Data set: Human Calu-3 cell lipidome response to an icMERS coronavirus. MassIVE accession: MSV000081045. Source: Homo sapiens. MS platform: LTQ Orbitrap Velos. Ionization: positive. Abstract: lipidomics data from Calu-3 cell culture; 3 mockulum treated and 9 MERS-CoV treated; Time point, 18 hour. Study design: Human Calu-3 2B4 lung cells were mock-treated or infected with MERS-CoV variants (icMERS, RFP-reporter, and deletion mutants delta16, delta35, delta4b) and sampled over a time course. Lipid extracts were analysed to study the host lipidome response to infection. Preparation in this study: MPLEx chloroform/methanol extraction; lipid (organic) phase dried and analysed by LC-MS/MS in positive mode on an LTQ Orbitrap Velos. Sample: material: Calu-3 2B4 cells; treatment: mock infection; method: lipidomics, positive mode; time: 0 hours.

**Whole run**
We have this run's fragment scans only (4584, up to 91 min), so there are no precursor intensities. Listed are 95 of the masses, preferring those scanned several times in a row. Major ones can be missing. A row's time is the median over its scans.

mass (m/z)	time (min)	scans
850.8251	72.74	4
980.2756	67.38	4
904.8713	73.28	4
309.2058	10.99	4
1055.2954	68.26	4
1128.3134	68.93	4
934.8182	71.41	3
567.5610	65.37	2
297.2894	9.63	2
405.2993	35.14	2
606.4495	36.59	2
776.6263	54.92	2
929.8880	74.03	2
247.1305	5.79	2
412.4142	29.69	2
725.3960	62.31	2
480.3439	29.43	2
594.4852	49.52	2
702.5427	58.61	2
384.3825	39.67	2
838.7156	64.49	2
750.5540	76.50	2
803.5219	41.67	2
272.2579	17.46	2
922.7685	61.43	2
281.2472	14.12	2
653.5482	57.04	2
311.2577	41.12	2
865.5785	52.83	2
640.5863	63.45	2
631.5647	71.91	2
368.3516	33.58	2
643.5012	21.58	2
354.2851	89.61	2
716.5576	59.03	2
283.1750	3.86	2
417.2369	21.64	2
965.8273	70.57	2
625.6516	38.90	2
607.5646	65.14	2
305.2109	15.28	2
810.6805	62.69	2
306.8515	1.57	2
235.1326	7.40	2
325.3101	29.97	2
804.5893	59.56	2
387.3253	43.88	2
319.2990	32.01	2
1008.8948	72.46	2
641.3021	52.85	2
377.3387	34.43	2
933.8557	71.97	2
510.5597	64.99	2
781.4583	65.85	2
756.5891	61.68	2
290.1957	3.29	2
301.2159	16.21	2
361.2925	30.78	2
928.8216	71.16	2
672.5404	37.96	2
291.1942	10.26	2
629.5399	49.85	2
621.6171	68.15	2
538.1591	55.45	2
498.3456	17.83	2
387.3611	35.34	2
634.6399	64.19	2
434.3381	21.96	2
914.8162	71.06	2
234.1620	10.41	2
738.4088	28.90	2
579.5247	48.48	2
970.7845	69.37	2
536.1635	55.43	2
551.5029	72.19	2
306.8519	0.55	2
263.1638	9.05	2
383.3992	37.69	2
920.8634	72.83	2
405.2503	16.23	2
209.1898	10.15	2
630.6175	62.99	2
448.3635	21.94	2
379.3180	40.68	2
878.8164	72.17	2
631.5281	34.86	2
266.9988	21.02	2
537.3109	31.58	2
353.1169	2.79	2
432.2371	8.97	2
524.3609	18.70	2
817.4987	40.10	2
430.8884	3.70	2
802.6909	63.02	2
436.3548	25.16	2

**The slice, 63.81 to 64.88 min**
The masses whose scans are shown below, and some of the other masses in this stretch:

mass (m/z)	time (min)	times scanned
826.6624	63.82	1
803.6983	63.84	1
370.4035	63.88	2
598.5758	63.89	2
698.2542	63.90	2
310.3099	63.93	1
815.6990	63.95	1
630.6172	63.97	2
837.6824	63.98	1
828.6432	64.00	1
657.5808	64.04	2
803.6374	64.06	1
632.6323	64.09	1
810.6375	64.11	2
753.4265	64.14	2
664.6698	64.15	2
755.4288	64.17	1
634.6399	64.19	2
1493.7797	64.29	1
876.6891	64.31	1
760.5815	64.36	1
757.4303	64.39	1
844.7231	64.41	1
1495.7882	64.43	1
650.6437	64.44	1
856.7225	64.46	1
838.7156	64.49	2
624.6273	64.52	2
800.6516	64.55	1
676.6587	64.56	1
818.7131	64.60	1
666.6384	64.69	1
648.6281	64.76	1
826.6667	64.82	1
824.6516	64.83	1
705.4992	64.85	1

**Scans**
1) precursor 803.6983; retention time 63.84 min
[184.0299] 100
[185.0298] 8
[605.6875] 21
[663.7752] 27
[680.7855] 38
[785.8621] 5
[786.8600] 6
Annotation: Tentative composition C46H96N2O6P+. This scan alone may not settle the call.

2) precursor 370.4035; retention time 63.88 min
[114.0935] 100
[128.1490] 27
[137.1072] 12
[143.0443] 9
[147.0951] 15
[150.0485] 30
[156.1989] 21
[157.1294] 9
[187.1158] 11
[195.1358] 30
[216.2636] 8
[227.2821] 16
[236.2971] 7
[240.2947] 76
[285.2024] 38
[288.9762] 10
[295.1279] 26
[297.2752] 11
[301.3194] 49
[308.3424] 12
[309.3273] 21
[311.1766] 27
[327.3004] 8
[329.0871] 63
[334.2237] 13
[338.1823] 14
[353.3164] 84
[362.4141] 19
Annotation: Composition C24H52NO+; not identified further. This scan alone may not settle the call. Some main peaks are unassigned, so the spectrum may be mixed.

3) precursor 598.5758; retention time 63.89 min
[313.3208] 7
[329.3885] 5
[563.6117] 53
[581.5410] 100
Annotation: Ion C37H76NO4+, likely [M+NH4]+ of C37H72O4; structure open.

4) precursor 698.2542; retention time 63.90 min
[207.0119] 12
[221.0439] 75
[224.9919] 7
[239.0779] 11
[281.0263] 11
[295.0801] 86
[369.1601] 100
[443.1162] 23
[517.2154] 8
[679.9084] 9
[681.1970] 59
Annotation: Likely siloxane background ion. This scan alone may not settle the call.

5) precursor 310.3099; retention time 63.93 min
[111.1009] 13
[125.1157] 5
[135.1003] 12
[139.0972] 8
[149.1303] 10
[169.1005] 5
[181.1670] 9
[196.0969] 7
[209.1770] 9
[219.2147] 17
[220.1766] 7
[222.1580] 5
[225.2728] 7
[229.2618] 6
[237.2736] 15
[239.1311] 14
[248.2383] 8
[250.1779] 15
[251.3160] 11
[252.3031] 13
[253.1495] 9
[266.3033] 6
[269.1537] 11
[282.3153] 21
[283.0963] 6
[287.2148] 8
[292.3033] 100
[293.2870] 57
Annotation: Tentative composition C20H40NO+.

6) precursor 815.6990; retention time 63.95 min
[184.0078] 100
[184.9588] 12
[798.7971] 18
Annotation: Composition C47H96N2O6P+; not identified further.

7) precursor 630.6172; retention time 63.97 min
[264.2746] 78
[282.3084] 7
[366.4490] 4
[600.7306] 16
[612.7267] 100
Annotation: Tentative composition C42H80NO2+. Some main peaks are unassigned, so the spectrum may be mixed.

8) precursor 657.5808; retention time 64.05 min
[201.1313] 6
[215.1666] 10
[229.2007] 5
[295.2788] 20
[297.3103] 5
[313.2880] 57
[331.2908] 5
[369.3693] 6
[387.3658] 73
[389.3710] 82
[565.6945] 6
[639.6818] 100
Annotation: Composition C43H77O4+; not identified further. This scan alone may not settle the call. Some main peaks are unassigned, so the spectrum may be mixed.

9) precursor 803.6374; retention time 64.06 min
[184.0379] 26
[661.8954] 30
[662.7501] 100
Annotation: Tentative composition C45H89NO8P+. What was isolated is the M+1 isotope of that ion.

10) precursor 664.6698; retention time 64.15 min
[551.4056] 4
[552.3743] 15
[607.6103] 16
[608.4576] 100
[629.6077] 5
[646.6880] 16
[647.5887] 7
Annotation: Likely inorganic or metal-containing ion. This scan alone may not settle the call.

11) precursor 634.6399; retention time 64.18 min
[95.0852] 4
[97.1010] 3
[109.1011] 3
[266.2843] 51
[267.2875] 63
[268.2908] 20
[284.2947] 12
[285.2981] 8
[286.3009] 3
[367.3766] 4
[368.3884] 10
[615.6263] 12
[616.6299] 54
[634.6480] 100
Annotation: Tentative composition C42H82NO2+. What was isolated is the M+2 isotope of that ion.

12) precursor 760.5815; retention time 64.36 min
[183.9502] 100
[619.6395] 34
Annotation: Tentative composition C42H83NO8P+. This scan alone may not settle the call. Some main peaks are unassigned, so the spectrum may be mixed.

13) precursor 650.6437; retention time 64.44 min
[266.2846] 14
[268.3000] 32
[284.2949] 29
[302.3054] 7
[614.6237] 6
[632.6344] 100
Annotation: Tentatively the lipid Cer 42:1;O2 (C42H83NO3, [M+H]+).
Annotated peaks: 632.6344 C42H82NO2+ (H2O lost) | 614.6237 C42H80NO+ (2 H2O lost) | 302.3054 C18H40NO2+ | 284.2949 C18H38NO+ | 268.3000 C18H38N+ | 266.2846 C18H36N+

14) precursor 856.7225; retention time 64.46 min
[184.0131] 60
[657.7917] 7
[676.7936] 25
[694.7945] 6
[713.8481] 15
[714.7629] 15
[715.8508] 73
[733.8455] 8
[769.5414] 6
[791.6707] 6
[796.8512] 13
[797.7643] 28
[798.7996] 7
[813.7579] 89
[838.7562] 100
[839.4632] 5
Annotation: Tentative composition C50H98NO9+. This scan alone may not settle the call. Some main peaks are unassigned, so the spectrum may be mixed.

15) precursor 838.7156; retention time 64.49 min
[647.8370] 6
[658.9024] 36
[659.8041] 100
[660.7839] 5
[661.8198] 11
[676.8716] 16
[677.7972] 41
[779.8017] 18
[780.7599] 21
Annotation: Composition C50H96NO8+; not identified further. This scan alone may not settle the call. Some main peaks are unassigned, so the spectrum may be mixed.

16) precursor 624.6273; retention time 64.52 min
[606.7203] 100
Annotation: Composition C40H82NO3+; not identified further. This scan alone may not settle the call. Some main peaks are unassigned, so the spectrum may be mixed.

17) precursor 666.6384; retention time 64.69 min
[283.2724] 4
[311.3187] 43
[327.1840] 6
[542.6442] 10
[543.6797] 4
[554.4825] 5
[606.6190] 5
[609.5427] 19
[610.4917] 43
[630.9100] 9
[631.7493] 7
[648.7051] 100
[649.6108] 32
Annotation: Tentative composition C42H84NO4+. Some main peaks are unassigned, so the spectrum may be mixed.

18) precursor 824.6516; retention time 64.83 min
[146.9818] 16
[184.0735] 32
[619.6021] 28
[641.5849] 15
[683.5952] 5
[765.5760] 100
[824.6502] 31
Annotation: Tentative composition C46H92NNaO7P+. Class: Glycerophospholipids.
Annotated peaks: 824.6502 precursor | 765.5760 C43H83NaO7P+ (C3H9N lost) | 146.9818 C2H5NaO4P+

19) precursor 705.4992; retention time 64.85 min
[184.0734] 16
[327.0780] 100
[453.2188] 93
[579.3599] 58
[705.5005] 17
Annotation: Tentative composition C45H70O4P+. This scan alone may not settle the call.
Annotated peaks: 705.5005 precursor | 579.3599 C36H52O4P+ | 453.2188 C27H34O4P+ | 327.0780 C18H16O4P+
Structure candidates for C45H69O4P [M+H]+, most likely first: 5% tris(4-nonylphenyl) phosphate, CCCCCCCCCc1ccc(OP(=O)(Oc2ccc(CCCCCCCCC)cc2)Oc2ccc(CCCCCCCCC)cc2)cc1 | 5% tris(2-nonylphenyl) phosphate, CCCCCCCCCc1ccccc1OP(=O)(Oc1ccccc1CCCCCCCCC)Oc1ccccc1CCCCCCCCC | 90% not listed

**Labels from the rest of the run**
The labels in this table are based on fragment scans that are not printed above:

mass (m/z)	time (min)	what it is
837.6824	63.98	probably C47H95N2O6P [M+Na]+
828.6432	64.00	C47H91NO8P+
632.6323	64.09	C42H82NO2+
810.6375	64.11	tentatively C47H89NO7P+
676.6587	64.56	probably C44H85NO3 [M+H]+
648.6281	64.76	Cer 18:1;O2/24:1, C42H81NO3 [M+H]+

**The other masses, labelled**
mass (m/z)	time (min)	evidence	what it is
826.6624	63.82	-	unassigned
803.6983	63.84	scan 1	tentatively C46H96N2O6P+
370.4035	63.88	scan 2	probably C24H52NO+ (the spectrum may be mixed)
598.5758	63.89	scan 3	probably C37H72O4 [M+NH4]+
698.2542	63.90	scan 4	probably a siloxane background ion
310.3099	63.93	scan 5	tentatively C20H40NO+
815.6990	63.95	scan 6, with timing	probably [M+H]+ of the molecule that gives 837.6824 (C47H95N2O6P)
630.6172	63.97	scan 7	tentatively C42H80NO2+ (the spectrum may be mixed)
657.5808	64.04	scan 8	probably C43H77O4+ (the spectrum may be mixed)
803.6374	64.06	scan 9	perhaps an isotope peak of C45H89NO8P+
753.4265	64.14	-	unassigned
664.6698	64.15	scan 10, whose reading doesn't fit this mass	unassigned
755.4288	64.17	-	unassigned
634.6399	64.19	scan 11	perhaps an isotope peak of C42H82NO2+
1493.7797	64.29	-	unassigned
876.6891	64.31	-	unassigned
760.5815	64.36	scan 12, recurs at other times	tentatively C42H83NO8P+ (the spectrum may be mixed) (perhaps background, or a peak's tail)
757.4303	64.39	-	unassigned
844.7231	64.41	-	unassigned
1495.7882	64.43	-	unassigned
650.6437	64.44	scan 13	tentatively Cer 42:1;O2, C42H83NO3 [M+H]+
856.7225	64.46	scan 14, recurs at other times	tentatively C50H98NO9+ (the spectrum may be mixed) (perhaps background, or a peak's tail)
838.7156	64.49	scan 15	probably C50H96NO8+ (the spectrum may be mixed)
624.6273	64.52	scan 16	probably C40H82NO3+ (the spectrum may be mixed)
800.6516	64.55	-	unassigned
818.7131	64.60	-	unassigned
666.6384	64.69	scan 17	tentatively C42H84NO4+ (the spectrum may be mixed)
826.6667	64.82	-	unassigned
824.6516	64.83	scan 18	tentatively C46H92NNaO7P+
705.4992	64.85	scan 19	tentatively C45H70O4P+

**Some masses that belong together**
- At 63.98 min, 2 masses probably come from one molecule, C47H95N2O6P: 837.6824 [M+Na]+ and 815.6990 [M+H]+.